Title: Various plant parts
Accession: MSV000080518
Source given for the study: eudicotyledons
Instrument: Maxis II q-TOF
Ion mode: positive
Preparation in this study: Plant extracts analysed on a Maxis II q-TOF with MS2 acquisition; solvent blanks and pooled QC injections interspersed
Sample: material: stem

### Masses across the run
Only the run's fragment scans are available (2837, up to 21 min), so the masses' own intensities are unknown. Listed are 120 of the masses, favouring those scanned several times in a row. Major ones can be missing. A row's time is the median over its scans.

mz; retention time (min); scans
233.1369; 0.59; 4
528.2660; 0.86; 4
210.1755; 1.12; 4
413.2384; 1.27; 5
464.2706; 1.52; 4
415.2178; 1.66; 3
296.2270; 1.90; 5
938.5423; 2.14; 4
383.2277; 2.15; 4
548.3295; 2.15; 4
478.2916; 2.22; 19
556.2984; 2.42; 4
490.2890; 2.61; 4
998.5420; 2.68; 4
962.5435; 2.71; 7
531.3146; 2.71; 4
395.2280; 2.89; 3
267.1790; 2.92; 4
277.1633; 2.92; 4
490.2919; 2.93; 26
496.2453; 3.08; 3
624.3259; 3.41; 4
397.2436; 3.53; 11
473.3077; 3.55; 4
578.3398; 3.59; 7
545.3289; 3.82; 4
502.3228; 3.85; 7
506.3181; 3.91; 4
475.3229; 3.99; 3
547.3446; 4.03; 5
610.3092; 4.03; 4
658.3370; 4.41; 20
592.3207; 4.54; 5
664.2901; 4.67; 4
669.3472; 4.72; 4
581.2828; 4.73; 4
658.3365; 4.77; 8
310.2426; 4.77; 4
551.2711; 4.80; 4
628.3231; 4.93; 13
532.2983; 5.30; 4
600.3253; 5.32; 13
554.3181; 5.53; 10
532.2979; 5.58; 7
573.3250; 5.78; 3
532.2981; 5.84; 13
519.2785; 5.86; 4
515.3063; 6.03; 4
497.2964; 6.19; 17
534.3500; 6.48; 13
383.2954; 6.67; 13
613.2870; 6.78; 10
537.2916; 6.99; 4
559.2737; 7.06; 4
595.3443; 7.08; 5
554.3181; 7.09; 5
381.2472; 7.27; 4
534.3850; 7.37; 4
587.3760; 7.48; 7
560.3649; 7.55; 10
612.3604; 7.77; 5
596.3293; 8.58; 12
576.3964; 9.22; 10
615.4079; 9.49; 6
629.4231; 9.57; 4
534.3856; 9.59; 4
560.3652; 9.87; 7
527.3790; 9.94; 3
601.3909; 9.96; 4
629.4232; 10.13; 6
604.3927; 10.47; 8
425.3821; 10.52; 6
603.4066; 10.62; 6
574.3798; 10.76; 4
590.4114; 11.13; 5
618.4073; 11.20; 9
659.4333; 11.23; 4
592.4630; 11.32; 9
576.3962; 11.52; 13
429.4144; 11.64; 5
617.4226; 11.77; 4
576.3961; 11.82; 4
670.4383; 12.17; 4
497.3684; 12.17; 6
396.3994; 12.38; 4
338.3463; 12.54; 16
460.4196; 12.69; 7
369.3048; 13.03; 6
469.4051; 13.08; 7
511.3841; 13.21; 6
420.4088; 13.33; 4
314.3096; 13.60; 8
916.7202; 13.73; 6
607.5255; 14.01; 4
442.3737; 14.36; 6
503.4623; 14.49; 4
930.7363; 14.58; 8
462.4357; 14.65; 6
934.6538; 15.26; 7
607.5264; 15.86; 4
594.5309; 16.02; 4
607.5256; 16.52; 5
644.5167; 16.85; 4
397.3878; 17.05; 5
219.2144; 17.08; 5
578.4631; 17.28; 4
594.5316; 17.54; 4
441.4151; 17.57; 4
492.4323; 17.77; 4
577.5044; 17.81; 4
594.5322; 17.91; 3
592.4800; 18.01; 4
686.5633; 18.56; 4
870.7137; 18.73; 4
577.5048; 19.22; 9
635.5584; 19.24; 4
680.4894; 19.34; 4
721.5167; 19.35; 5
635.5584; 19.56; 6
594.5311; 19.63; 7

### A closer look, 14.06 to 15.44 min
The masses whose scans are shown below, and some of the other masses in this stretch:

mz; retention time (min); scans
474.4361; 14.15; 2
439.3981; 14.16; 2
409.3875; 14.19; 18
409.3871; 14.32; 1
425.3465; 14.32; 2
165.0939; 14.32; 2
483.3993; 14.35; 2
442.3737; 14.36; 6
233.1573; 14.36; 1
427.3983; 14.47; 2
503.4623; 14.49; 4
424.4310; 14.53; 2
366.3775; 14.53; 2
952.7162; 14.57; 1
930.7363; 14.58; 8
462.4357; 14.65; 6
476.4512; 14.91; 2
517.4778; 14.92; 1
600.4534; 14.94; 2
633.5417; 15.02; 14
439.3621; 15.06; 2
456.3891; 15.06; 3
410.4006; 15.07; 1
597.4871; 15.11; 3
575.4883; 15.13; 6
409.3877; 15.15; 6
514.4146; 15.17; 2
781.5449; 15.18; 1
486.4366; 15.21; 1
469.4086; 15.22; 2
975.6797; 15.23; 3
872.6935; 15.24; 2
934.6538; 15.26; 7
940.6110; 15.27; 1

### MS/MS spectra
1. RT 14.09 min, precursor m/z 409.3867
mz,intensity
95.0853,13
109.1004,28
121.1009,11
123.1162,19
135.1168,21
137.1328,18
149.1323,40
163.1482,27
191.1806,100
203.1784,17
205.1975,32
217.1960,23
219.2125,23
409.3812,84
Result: Tentative composition C30H49+. May be an in-source fragment.
Peak assignments:
- 409.3812 precursor
- 219.2125 C16H27+
- 217.1960 C16H25+
- 203.1784 C15H23+
- 191.1806 C14H23+
- 163.1482 C12H19+
- 149.1323 C11H17+
- 137.1328 C10H17+
- 135.1168 C10H15+
- 123.1162 C9H15+
- 121.1009 C9H13+
- 109.1004 C8H13+
- 95.0853 C7H11+

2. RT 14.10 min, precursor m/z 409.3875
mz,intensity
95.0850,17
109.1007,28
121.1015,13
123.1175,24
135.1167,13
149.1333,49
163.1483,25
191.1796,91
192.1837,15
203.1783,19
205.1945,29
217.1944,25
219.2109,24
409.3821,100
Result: Tentative composition C30H49+. May be an in-source fragment.
Peak assignments:
- 409.3821 precursor
- 219.2109 C16H27+
- 217.1944 C16H25+
- 205.1945 C15H25+
- 203.1783 C15H23+
- 191.1796 C14H23+
- 163.1483 C12H19+
- 149.1333 C11H17+
- 135.1167 C10H15+
- 123.1175 C9H15+
- 121.1015 C9H13+
- 109.1007 C8H13+
- 95.0850 C7H11+

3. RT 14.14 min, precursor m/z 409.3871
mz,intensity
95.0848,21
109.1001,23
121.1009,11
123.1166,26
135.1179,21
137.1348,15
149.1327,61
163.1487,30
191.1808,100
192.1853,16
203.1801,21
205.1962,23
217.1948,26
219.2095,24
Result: Tentative composition C30H49+. May be an in-source fragment.
Peak assignments:
- 219.2095 C16H27+
- 217.1948 C16H25+
- 205.1962 C15H25+
- 203.1801 C15H23+
- 191.1808 C14H23+
- 163.1487 C12H19+
- 149.1327 C11H17+
- 135.1179 C10H15+
- 123.1166 C9H15+
- 121.1009 C9H13+
- 109.1001 C8H13+
- 95.0848 C7H11+

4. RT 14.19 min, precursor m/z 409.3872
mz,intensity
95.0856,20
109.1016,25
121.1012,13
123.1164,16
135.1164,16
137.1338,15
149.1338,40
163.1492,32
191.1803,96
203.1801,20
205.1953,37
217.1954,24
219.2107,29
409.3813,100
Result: Tentative composition C30H49+. May be an in-source fragment.
Peak assignments:
- 409.3813 precursor
- 219.2107 C16H27+
- 217.1954 C16H25+
- 205.1953 C15H25+
- 203.1801 C15H23+
- 191.1803 C14H23+
- 163.1492 C12H19+
- 149.1338 C11H17+
- 137.1338 C10H17+
- 135.1164 C10H15+
- 123.1164 C9H15+
- 121.1012 C9H13+
- 109.1016 C8H13+
- 95.0856 C7H11+

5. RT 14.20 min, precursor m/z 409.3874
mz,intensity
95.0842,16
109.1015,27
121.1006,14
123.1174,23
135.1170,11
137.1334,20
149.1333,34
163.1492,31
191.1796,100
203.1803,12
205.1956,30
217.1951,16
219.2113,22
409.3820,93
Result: Tentative formulas, best first: C30H49+, score 0.39. Low-mass fragments fit 163.1492 C12H19+, 149.1333 C11H17+, 137.1334 C10H17+, 123.1174 C9H15+, 109.1015 C8H13+.

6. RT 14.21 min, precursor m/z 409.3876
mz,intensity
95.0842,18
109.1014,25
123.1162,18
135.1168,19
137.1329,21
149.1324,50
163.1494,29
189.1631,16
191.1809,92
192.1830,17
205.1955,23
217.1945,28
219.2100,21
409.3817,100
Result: Tentative formulas, best first: C30H49+, score 0.37. Low-mass fragments fit 163.1494 C12H19+, 137.1329 C10H17+.

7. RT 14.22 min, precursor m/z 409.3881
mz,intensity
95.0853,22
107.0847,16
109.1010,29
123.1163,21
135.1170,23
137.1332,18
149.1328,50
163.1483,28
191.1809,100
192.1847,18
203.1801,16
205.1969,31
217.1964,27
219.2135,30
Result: Low-mass fragments fit 149.1328 C11H17+, 137.1332 C10H17+.

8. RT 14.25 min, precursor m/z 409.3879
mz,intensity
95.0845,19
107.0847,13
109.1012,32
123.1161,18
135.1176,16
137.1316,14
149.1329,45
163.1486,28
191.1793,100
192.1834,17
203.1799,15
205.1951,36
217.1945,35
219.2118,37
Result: Low-mass fragments fit 163.1486 C12H19+, 149.1329 C11H17+, 135.1176 C10H15+.

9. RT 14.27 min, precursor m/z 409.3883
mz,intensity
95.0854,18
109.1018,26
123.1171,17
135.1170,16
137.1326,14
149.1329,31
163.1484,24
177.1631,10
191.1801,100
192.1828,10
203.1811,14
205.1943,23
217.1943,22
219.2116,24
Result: Low-mass fragments fit 163.1484 C12H19+, 149.1329 C11H17+, 123.1171 C9H15+, 109.1018 C8H13+.

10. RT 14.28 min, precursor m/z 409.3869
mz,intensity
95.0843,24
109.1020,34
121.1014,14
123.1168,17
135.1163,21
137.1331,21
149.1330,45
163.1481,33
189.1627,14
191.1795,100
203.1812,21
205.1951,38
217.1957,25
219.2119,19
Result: Tentative composition C30H49+. The call may need more than this one scan.
Peak assignments:
- 219.2119 C16H27+
- 217.1957 C16H25+
- 205.1951 C15H25+
- 203.1812 C15H23+
- 191.1795 C14H23+
- 189.1627 C14H21+
- 163.1481 C12H19+
- 149.1330 C11H17+
- 137.1331 C10H17+
- 135.1163 C10H15+
- 123.1168 C9H15+
- 121.1014 C9H13+
- 109.1020 C8H13+
- 95.0843 C7H11+

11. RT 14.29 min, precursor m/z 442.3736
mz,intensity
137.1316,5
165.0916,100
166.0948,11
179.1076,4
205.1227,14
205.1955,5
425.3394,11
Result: [M+NH4]+ of C29H44O2; a weak lead is alpha-Tocotrienol, CC(C)=CCCC(C)=CCCC(C)=CCCC1(C)CCc2c(C)c(O)c(C)c(C)c2O1 or something close to it. Class: Prenol lipids.
Peak assignments:
- 425.3394 C29H45O2+
- 205.1955 C15H25+
- 205.1227 C13H17O2+
- 179.1076 C11H15O2+
- 165.0916 C10H13O2+
- 137.1316 C10H17+
Ranked candidates for C29H44O2 [M+NH4]+:
- alpha-Tocotrienol, CC(C)=CCCC(C)=CCCC(C)=CCCC1(C)CCc2c(C)c(O)c(C)c(C)c2O1: 48%
- COc1cc2c(c(C)c1C)OC(C)(CCC=C(C)CCC=C(C)CCC=C(C)C)CC2: 3%
- something else: 49%

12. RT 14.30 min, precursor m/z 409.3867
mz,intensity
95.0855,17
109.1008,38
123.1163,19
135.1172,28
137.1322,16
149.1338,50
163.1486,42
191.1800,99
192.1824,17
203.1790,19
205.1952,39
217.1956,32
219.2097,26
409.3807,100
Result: Tentative composition C30H49+. This scan alone may not settle the call.
Peak assignments:
- 409.3807 precursor
- 219.2097 C16H27+
- 217.1956 C16H25+
- 205.1952 C15H25+
- 203.1790 C15H23+
- 191.1800 C14H23+
- 163.1486 C12H19+
- 149.1338 C11H17+
- 137.1322 C10H17+
- 135.1172 C10H15+
- 123.1163 C9H15+
- 109.1008 C8H13+
- 95.0855 C7H11+

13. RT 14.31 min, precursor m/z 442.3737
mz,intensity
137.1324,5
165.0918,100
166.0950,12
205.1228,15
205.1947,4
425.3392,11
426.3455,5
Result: [M+NH4]+ of C29H44O2; a weak lead is alpha-Tocotrienol, CC(C)=CCCC(C)=CCCC(C)=CCCC1(C)CCc2c(C)c(O)c(C)c(C)c2O1 or something close to it.
Peak assignments:
- 425.3392 C29H45O2+
- 205.1947 C15H25+
- 205.1228 C13H17O2+
- 165.0918 C10H13O2+
- 137.1324 C10H17+
Ranked candidates for C29H44O2 [M+NH4]+:
- alpha-Tocotrienol, CC(C)=CCCC(C)=CCCC(C)=CCCC1(C)CCc2c(C)c(O)c(C)c(C)c2O1: 48%
- COc1cc2c(c(C)c1C)OC(C)(CCC=C(C)CCC=C(C)CCC=C(C)C)CC2: 3%
- something else: 49%

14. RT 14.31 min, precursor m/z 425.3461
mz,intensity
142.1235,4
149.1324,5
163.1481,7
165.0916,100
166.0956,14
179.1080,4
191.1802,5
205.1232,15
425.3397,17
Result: Elutes with scan 11, and together they fit one molecule, C29H44O2, as [M+NH4]+ there and [M+H]+ here. [M+H]+ of C29H44O2; a weak lead is alpha-Tocotrienol, CC(C)=CCCC(C)=CCCC(C)=CCCC1(C)CCc2c(C)c(O)c(C)c(C)c2O1 or something close to it.
Peak assignments:
- 425.3397 precursor
- 205.1232 C13H17O2+
- 191.1802 C14H23+
- 179.1080 C11H15O2+
- 165.0916 C10H13O2+
- 163.1481 C12H19+
- 149.1324 C11H17+
Ranked candidates for C29H44O2 [M+H]+:
- alpha-Tocotrienol, CC(C)=CCCC(C)=CCCC(C)=CCCC1(C)CCc2c(C)c(O)c(C)c(C)c2O1: 37%
- C=C(CCC=C(C)CCC=C(C)CCC=C(C)C)CCc1c(C)c(O)c(C)c(C)c1O: 8%
- COc1cc2c(c(C)c1C)OC(C)(CCC=C(C)CCC=C(C)CCC=C(C)C)CC2: 4%
- something else: 51%

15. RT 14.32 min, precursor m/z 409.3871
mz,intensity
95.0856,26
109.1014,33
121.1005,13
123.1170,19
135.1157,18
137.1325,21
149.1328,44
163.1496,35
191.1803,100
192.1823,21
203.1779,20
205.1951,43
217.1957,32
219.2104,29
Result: Tentative composition C30H49+. This scan alone may not settle the call.
Peak assignments:
- 219.2104 C16H27+
- 217.1957 C16H25+
- 205.1951 C15H25+
- 203.1779 C15H23+
- 191.1803 C14H23+
- 163.1496 C12H19+
- 149.1328 C11H17+
- 137.1325 C10H17+
- 135.1157 C10H15+
- 123.1170 C9H15+
- 121.1005 C9H13+
- 109.1014 C8H13+
- 95.0856 C7H11+

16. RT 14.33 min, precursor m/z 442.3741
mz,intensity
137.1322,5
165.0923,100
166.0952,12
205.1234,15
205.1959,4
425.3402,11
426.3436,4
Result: [M+NH4]+ of C29H44O2; a weak lead is alpha-Tocotrienol, CC(C)=CCCC(C)=CCCC(C)=CCCC1(C)CCc2c(C)c(O)c(C)c(C)c2O1 or something close to it. Class: Prenol lipids.
Peak assignments:
- 425.3402 C29H45O2+
- 205.1959 C15H25+
- 205.1234 C13H17O2+
- 165.0923 C10H13O2+
- 137.1322 C10H17+
Ranked candidates for C29H44O2 [M+NH4]+:
- alpha-Tocotrienol, CC(C)=CCCC(C)=CCCC(C)=CCCC1(C)CCc2c(C)c(O)c(C)c(C)c2O1: 48%
- COc1cc2c(c(C)c1C)OC(C)(CCC=C(C)CCC=C(C)CCC=C(C)C)CC2: 3%
- something else: 49%

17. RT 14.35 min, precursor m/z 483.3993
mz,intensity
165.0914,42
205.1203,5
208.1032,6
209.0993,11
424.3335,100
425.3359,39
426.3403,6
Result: Tentative composition C31H51N2O2+. Another ion of the same compound would help confirm this.
Peak assignments:
- 205.1203 C13H17O2+
- 165.0914 C10H13O2+

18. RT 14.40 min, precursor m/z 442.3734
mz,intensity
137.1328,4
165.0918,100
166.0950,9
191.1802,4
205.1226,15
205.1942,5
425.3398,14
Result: [M+NH4]+ of C29H44O2; a weak lead is alpha-Tocotrienol, CC(C)=CCCC(C)=CCCC(C)=CCCC1(C)CCc2c(C)c(O)c(C)c(C)c2O1 or something close to it. Class: Prenol lipids.
Peak assignments:
- 425.3398 C29H45O2+
- 205.1942 C15H25+
- 205.1226 C13H17O2+
- 191.1802 C14H23+
- 165.0918 C10H13O2+
- 137.1328 C10H17+
Ranked candidates for C29H44O2 [M+NH4]+:
- alpha-Tocotrienol, CC(C)=CCCC(C)=CCCC(C)=CCCC1(C)CCc2c(C)c(O)c(C)c(C)c2O1: 48%
- COc1cc2c(c(C)c1C)OC(C)(CCC=C(C)CCC=C(C)CCC=C(C)C)CC2: 3%
- something else: 49%

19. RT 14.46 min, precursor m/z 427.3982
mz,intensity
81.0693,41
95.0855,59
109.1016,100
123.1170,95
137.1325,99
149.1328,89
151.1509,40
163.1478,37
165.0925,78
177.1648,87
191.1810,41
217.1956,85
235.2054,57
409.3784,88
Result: C30H51O+; most likely C30H50O as [M+H]+. No structure assigned. Class: Prenol lipids.
Peak assignments:
- 409.3784 C30H49+
- 235.2054 C16H27O+
- 217.1956 C16H25+
- 191.1810 C14H23+
- 177.1648 C13H21+
- 163.1478 C12H19+
- 149.1328 C11H17+
- 137.1325 C10H17+
- 123.1170 C9H15+
- 109.1016 C8H13+
- 95.0855 C7H11+
- 81.0693 C6H9+

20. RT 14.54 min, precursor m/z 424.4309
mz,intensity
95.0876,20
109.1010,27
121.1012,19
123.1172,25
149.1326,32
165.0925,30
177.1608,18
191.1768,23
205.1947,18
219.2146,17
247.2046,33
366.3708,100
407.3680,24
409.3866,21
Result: Low-mass fragments fit 123.1172 C9H15+.

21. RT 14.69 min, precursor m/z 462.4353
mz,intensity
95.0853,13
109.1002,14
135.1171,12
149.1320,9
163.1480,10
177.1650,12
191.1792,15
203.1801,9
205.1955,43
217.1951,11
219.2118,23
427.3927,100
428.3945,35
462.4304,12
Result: Low-mass fragments fit 135.1171 C10H15+.

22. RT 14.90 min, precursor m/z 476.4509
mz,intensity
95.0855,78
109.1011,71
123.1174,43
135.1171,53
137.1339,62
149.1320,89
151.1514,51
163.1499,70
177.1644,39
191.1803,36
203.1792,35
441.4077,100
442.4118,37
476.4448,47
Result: Tentative formulas, best first: C31H58NO2+, score 0.30. Low-mass fragments fit 137.1339 C10H17+, 135.1171 C10H15+, 123.1174 C9H15+.

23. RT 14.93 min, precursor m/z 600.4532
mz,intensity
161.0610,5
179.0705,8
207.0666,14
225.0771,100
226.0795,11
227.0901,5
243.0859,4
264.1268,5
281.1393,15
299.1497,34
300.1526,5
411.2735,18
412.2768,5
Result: Tentative composition C33H62NO8+.
Peak assignments:
- 411.2735 C23H39O6+
- 299.1497 C15H23O6+
- 281.1393 C15H21O5+
- 243.0859 C11H15O6+
- 227.0901 C11H15O5+
- 225.0771 C11H13O5+
- 207.0666 C11H11O4+
- 179.0705 C10H11O3+
- 161.0610 C10H9O2+

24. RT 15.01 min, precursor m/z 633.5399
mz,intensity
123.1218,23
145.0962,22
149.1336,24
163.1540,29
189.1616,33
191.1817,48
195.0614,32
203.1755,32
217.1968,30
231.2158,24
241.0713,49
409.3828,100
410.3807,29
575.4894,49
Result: Low-mass fragments fit 163.1540 C6H19N4O+, 149.1336 C11H17+.

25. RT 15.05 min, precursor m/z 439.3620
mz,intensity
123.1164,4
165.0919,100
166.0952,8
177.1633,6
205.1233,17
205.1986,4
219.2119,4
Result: Tentative composition C30H47O2+. This scan alone may not settle the call.
Peak assignments:
- 219.2119 C16H27+
- 205.1233 C13H17O2+
- 177.1633 C13H21+
- 165.0919 C10H13O2+
- 123.1164 C9H15+

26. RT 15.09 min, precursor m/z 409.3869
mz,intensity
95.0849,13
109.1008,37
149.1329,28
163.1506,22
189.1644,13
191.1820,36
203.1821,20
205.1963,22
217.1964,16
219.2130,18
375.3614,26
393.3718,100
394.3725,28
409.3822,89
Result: Tentative composition C30H49+. This scan alone may not settle the call. Some main peaks are unassigned, so the spectrum may be mixed.

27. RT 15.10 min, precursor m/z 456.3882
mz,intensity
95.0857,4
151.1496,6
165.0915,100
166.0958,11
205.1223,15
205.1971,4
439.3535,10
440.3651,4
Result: Tentative composition C30H50NO2+. This scan alone may not settle the call.
Peak assignments:
- 439.3535 C30H47O2+
- 205.1971 C15H25+
- 205.1223 C13H17O2+
- 165.0915 C10H13O2+
- 151.1496 C11H19+
- 95.0857 C7H11+

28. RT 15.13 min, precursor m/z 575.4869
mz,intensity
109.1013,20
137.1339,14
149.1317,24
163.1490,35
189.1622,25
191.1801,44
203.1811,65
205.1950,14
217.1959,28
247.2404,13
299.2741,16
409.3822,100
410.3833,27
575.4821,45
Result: C40H63O2+; most likely C40H62O2 as [M+H]+. No structure assigned.
Peak assignments:
- 575.4821 precursor
- 409.3822 C30H49+
- 299.2741 C22H35+
- 247.2404 C18H31+
- 217.1959 C16H25+
- 205.1950 C15H25+
- 203.1811 C15H23+
- 191.1801 C14H23+
- 189.1622 C14H21+
- 163.1490 C12H19+
- 149.1317 C11H17+
- 137.1339 C10H17+
- 109.1013 C8H13+

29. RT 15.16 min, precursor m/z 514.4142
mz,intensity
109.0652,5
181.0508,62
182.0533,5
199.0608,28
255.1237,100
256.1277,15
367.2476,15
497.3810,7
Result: Tentative composition C29H56NO6+. This scan alone may not settle the call.
Peak assignments:
- 497.3810 C29H53O6+
- 255.1237 C13H19O5+
- 199.0608 C9H11O5+
- 181.0508 C9H9O4+
- 109.0652 C7H9O+

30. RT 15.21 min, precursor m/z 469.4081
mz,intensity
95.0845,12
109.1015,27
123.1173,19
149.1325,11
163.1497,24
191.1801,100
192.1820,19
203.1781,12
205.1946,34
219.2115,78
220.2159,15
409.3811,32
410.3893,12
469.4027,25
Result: Tentative composition C32H53O2+. Class: Prenol lipids. This scan alone may not settle the call.
Peak assignments:
- 469.4027 precursor
- 409.3811 C30H49+
- 219.2115 C16H27+
- 205.1946 C15H25+
- 203.1781 C15H23+
- 191.1801 C14H23+
- 163.1497 C12H19+
- 149.1325 C11H17+
- 123.1173 C9H15+
- 109.1015 C8H13+
- 95.0845 C7H11+
Ranked candidates for C32H52O2 [M+H]+:
- beta-amyrin acetate, CC(=O)OC1CCC2(C)C(CCC3(C)C2CC=C2C4CC(C)(C)CCC4(C)CCC23C)C1(C)C: 6%
- CC(=O)OC1CCC2(C)C(CCC3(C)C2CC=C2C4C(C)C(C)CCC4(C)CCC23C)C1(C)C: 5%
- something else: 89%

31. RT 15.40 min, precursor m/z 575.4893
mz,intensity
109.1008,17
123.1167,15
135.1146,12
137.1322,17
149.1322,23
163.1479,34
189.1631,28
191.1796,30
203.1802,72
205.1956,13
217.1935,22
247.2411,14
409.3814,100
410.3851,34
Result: C40H63O2+; most likely C40H62O2 as [M+H]+. No structure assigned.
Peak assignments:
- 409.3814 C30H49+
- 247.2411 C18H31+
- 217.1935 C16H25+
- 205.1956 C15H25+
- 203.1802 C15H23+
- 191.1796 C14H23+
- 189.1631 C14H21+
- 163.1479 C12H19+
- 149.1322 C11H17+
- 137.1322 C10H17+
- 135.1146 C10H15+
- 123.1167 C9H15+
- 109.1008 C8H13+

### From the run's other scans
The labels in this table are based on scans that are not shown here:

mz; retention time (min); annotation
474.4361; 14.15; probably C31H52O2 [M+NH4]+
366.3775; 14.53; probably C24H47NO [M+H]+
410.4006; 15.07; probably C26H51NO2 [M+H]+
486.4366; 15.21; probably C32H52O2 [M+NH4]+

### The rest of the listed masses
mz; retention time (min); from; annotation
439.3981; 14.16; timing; probably [M+H-H2O]+ of the molecule that gives 474.4361 (C31H52O2)
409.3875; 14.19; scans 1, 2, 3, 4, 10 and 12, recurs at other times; tentatively C30H49+ (perhaps background, or a peak's tail)
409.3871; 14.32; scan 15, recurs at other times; tentatively C30H49+ (perhaps background, or a peak's tail)
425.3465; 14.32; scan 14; tentatively alpha-Tocotrienol or an isomer, C29H44O2 [M+H]+
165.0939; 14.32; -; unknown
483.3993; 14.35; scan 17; tentatively C31H51N2O2+
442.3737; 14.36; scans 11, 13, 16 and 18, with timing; probably [M+NH4]+ of the molecule that gives 425.3465 (tentatively alpha-Tocotrienol or an isomer)
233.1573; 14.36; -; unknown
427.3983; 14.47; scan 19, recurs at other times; probably C30H50O [M+H]+ (perhaps background, or a peak's tail)
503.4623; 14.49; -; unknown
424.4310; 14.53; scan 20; unknown
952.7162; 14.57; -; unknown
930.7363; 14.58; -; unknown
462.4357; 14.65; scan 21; unknown
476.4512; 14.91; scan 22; unknown
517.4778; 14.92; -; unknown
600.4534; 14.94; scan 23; tentatively C33H62NO8+
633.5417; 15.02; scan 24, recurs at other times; unknown (perhaps background, or a peak's tail)
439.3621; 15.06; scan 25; tentatively C30H47O2+
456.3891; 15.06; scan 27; tentatively C30H50NO2+
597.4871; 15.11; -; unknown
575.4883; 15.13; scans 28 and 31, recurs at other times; probably C40H62O2 [M+H]+ (perhaps background, or a peak's tail)
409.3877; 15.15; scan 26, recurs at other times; tentatively C30H49+ (the spectrum may be mixed) (perhaps background, or a peak's tail)
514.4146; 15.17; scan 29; tentatively C29H56NO6+
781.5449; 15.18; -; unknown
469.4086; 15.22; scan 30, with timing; probably [M+H]+ of the molecule that gives 486.4366 (C32H52O2)
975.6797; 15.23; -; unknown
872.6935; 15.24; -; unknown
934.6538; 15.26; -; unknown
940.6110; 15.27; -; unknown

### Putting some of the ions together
- At 14.15 min, 2 masses probably come from one molecule, C31H52O2: 474.4361 [M+NH4]+ and 439.3981 [M+H-H2O]+.
- At 14.32 min, 2 masses probably come from one molecule, tentatively alpha-Tocotrienol or an isomer (C29H44O2): 425.3465 [M+H]+ and 442.3737 [M+NH4]+.
- At 15.21 min, 2 masses probably come from one molecule, C32H52O2: 486.4366 [M+NH4]+ and 469.4086 [M+H]+.